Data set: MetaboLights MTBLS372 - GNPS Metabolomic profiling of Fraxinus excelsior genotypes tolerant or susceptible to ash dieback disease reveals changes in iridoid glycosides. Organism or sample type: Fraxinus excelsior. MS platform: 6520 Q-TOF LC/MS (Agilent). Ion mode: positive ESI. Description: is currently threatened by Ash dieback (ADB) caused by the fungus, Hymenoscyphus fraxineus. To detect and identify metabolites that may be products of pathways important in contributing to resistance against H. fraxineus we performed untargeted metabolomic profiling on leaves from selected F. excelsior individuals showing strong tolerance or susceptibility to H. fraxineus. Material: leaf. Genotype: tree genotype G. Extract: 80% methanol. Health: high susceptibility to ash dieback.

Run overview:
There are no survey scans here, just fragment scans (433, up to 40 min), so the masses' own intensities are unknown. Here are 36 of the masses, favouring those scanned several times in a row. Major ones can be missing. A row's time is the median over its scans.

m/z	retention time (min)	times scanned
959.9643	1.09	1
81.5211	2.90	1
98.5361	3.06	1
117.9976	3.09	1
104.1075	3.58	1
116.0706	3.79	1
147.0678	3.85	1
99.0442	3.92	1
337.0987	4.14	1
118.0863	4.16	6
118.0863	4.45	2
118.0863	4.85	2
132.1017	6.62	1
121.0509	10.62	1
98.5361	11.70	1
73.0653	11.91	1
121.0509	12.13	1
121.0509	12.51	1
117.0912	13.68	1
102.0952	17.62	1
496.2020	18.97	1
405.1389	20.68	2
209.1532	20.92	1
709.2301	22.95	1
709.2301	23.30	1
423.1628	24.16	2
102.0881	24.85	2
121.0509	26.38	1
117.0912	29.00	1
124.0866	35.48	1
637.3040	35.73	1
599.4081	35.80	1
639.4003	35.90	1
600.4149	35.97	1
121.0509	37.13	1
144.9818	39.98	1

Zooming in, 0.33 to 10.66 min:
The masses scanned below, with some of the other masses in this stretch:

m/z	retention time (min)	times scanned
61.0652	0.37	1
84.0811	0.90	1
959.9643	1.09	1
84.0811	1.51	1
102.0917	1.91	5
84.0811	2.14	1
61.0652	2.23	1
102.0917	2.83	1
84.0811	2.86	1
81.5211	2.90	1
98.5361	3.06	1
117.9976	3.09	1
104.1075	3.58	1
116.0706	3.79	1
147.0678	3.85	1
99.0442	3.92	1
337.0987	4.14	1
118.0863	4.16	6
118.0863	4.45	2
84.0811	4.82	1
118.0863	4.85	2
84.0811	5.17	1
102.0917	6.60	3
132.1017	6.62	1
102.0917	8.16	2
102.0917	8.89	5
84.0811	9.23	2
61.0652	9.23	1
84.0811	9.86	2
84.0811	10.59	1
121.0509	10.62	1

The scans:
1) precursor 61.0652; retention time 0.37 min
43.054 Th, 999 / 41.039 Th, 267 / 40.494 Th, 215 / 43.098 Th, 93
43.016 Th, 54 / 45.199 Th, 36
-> Ion formula probably C3H9O+. This scan alone may not settle the call.
Candidates for C3H8O [M+H]+, with the chance of each:
propan-2-ol, CC(C)O (0.21)
Methoxyethane, CCOC (0.06)
something else (0.73)
Peaks:
m/z 43.054 C3H7+ (loss of H2O)

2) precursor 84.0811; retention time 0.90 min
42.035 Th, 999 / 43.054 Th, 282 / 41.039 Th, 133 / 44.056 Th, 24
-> Ion formula probably C5H10N+. This ion alone may not settle the call.

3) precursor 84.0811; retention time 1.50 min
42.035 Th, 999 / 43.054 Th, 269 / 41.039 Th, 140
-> Ion C5H10N+, likely [M+H]+ of C5H9N; structure open. Class: Organonitrogen compounds.
Candidates for C5H9N [M+H]+, with the chance of each:
Isovaleronitrile, CC(C)CC#N (0.16)
something else (0.84)
Peaks:
m/z 43.054 C3H7+ (loss of C2H3N)
m/z 42.035 C2H4N+ (loss of C3H6)
m/z 41.039 C3H5+ (loss of C2H5N)

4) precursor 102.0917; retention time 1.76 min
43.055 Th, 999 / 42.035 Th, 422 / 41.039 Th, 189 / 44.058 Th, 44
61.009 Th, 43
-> Ion formula probably C5H12NO+.
Peaks:
m/z 43.055 C3H7+ (loss of C2H5NO)
m/z 42.035 C2H4N+ (loss of C3H8O)
m/z 41.039 C3H5+ (loss of C2H7NO)

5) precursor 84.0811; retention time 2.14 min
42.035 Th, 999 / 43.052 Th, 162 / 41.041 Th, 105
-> Ion C5H10N+, likely [M+H]+ of C5H9N; structure open. Class: Organonitrogen compounds.
Candidates for C5H9N [M+H]+, with the chance of each:
Isovaleronitrile, CC(C)CC#N (0.16)
something else (0.84)
Peaks:
m/z 42.035 C2H4N+ (loss of C3H6)

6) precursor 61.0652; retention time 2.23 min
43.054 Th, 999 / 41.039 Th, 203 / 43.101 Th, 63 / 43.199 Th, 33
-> Ion formula probably C3H9O+. This scan alone may not settle the call.
Candidates for C3H8O [M+H]+, with the chance of each:
propan-2-ol, CC(C)O (0.20)
Methoxyethane, CCOC (0.03)
something else (0.77)
Peaks:
m/z 43.054 C3H7+ (loss of H2O)

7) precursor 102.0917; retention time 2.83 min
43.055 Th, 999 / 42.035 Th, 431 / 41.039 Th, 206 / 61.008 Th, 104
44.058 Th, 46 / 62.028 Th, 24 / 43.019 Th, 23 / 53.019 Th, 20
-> Ion formula probably C5H12NO+. This ion alone may not settle the call.
Peaks:
m/z 43.055 C3H7+ (loss of C2H5NO)
m/z 41.039 C3H5+ (loss of C2H7NO)

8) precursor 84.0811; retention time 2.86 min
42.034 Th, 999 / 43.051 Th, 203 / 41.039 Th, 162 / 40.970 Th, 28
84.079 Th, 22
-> Ion C5H10N+, likely [M+H]+ of C5H9N; structure open. Class: Organonitrogen compounds.
Candidates for C5H9N [M+H]+, with the chance of each:
Isovaleronitrile, CC(C)CC#N (0.16)
something else (0.84)
Peaks:
m/z 42.034 C2H4N+ (loss of C3H6)
m/z 41.039 C3H5+ (loss of C2H5N)

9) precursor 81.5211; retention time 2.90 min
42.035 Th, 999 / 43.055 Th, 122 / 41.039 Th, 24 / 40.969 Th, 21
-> No confident match or formula.

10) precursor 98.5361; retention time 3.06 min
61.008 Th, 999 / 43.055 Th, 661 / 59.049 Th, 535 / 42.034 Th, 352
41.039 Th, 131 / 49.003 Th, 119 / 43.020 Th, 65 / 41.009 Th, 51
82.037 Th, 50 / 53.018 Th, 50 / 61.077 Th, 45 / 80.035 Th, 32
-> No annotation.

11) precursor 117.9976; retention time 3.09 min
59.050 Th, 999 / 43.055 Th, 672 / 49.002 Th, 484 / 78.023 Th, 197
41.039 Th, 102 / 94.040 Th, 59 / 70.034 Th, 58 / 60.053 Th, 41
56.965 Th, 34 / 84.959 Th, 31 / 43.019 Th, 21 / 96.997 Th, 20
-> Unassigned.

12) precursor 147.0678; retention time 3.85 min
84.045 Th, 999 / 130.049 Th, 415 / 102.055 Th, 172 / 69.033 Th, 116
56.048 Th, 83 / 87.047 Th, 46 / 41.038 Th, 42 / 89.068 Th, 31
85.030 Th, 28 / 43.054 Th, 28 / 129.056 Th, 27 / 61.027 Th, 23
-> Small ions: 84.045 C4H6NO+, 56.048 C3H6N+. Often a marker: 84.045 (glutamate or glutamine fragment); isomers are possible.

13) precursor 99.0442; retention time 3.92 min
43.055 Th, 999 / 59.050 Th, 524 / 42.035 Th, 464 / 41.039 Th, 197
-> Ion formula probably C5H7O2+. This ion alone may not settle the call.
Peaks:
m/z 43.055 C3H7+ (loss of C2O2)
m/z 41.039 C3H5+ (loss of C2H2O2)

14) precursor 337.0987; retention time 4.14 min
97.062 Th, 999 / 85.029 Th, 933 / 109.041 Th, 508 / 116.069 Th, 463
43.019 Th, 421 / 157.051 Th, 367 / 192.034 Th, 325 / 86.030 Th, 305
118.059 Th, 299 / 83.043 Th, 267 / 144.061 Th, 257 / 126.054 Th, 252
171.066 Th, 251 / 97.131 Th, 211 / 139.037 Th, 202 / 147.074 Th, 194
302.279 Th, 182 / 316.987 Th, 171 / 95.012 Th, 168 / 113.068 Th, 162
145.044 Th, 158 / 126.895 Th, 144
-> Small ions: 116.069 C5H10NO2+, 85.029 C4H5O2+.

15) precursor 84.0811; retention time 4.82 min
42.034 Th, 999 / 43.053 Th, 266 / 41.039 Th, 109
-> Ion C5H10N+, likely [M+H]+ of C5H9N; structure open. Class: Organonitrogen compounds.
Candidates for C5H9N [M+H]+, with the chance of each:
Isovaleronitrile, CC(C)CC#N (0.21)
something else (0.79)
Peaks:
m/z 43.053 C3H7+ (loss of C2H3N)
m/z 42.034 C2H4N+ (loss of C3H6)
m/z 41.039 C3H5+ (loss of C2H5N)

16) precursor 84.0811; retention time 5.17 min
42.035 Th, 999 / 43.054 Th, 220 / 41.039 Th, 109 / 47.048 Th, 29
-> Ion C5H10N+, likely [M+H]+ of C5H9N; structure open. Class: Organonitrogen compounds.
Candidates for C5H9N [M+H]+, with the chance of each:
Isovaleronitrile, CC(C)CC#N (0.21)
something else (0.79)
Peaks:
m/z 43.054 C3H7+ (loss of C2H3N)
m/z 42.035 C2H4N+ (loss of C3H6)
m/z 41.039 C3H5+ (loss of C2H5N)

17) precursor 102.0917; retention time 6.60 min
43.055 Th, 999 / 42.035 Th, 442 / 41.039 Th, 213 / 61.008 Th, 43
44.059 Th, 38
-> Ion formula probably C5H12NO+.
Peaks:
m/z 43.055 C3H7+ (loss of C2H5NO)
m/z 42.035 C2H4N+ (loss of C3H8O)
m/z 41.039 C3H5+ (loss of C2H7NO)

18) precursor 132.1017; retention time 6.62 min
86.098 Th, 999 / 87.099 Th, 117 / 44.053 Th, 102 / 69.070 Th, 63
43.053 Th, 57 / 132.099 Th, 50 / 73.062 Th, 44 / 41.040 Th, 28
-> Ion formula probably C6H14NO2+. The call may need more than this one scan.

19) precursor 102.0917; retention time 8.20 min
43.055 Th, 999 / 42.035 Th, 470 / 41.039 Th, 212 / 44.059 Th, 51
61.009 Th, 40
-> Ion formula probably C5H12NO+.
Peaks:
m/z 43.055 C3H7+ (loss of C2H5NO)
m/z 42.035 C2H4N+ (loss of C3H8O)
m/z 41.039 C3H5+ (loss of C2H7NO)

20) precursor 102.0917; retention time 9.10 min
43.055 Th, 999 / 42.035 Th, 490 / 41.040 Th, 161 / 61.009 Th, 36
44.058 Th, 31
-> Ion formula probably C5H12NO+.
Peaks:
m/z 43.055 C3H7+ (loss of C2H5NO)
m/z 42.035 C2H4N+ (loss of C3H8O)

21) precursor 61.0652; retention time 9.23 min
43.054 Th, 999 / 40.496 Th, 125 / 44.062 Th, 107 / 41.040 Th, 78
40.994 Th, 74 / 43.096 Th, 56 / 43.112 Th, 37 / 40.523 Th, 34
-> Ion formula probably C3H9O+. This scan alone may not settle the call.
Candidates for C3H8O [M+H]+, with the chance of each:
Methoxyethane, CCOC (0.09)
propan-2-ol, CC(C)O (0.05)
something else (0.86)
Peaks:
m/z 43.054 C3H7+ (loss of H2O)

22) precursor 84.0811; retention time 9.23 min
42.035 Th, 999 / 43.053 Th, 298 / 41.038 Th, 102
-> Ion formula probably C5H10N+. This ion alone may not settle the call.

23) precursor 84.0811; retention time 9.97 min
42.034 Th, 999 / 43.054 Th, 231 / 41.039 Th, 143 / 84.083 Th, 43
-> Ion C5H10N+, likely [M+H]+ of C5H9N; structure open. Class: Organonitrogen compounds.
Candidates for C5H9N [M+H]+, with the chance of each:
Isovaleronitrile, CC(C)CC#N (0.21)
something else (0.79)
Peaks:
m/z 43.054 C3H7+ (loss of C2H3N)
m/z 42.034 C2H4N+ (loss of C3H6)
m/z 41.039 C3H5+ (loss of C2H5N)

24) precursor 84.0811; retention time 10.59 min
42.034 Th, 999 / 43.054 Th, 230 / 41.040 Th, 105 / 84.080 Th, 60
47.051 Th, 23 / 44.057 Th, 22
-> Ion C5H10N+, likely [M+H]+ of C5H9N; structure open. Class: Organonitrogen compounds.
Candidates for C5H9N [M+H]+, with the chance of each:
Isovaleronitrile, CC(C)CC#N (0.21)
something else (0.79)
Peaks:
m/z 84.080 C5H10N+ (precursor)
m/z 43.054 C3H7+ (loss of C2H3N)
m/z 42.034 C2H4N+ (loss of C3H6)

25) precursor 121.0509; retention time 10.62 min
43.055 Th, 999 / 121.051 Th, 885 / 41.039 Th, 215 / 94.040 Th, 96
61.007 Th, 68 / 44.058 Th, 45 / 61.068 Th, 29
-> The ion is C5H5N4+.

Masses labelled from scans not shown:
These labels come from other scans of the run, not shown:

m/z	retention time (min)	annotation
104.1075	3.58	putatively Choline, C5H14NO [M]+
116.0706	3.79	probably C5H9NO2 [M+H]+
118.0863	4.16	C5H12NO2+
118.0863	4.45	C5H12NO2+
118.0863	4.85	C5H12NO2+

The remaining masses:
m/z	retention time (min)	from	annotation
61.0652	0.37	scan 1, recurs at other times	tentatively C3H9O+ (perhaps background, or a peak's tail)
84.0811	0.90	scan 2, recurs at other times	tentatively C5H10N+ (perhaps background, or a peak's tail)
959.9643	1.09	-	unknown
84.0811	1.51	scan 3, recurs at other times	probably C5H9N [M+H]+ (perhaps background, or a peak's tail)
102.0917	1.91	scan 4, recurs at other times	tentatively C5H12NO+ (perhaps background, or a peak's tail)
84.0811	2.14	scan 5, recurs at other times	probably C5H9N [M+H]+ (perhaps background, or a peak's tail)
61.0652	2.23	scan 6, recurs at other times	tentatively C3H9O+ (perhaps background, or a peak's tail)
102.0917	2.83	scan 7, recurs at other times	tentatively C5H12NO+ (perhaps background, or a peak's tail)
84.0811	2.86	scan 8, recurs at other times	probably C5H9N [M+H]+ (perhaps background, or a peak's tail)
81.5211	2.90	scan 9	unknown
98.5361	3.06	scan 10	unknown
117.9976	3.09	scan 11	unknown
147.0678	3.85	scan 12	unknown
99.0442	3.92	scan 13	tentatively C5H7O2+
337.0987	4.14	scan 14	unknown
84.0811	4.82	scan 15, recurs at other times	probably C5H9N [M+H]+ (perhaps background, or a peak's tail)
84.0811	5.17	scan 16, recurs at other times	probably C5H9N [M+H]+ (perhaps background, or a peak's tail)
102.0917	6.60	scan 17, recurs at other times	tentatively C5H12NO+ (perhaps background, or a peak's tail)
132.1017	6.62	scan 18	tentatively C6H14NO2+
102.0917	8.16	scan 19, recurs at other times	tentatively C5H12NO+ (perhaps background, or a peak's tail)
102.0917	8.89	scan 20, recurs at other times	tentatively C5H12NO+ (perhaps background, or a peak's tail)
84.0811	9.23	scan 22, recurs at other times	tentatively C5H10N+ (perhaps background, or a peak's tail)
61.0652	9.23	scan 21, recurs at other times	tentatively C3H9O+ (perhaps background, or a peak's tail)
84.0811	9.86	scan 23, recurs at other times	probably C5H9N [M+H]+ (perhaps background, or a peak's tail)
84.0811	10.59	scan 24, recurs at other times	probably C5H9N [M+H]+ (perhaps background, or a peak's tail)
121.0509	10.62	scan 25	probably C5H5N4+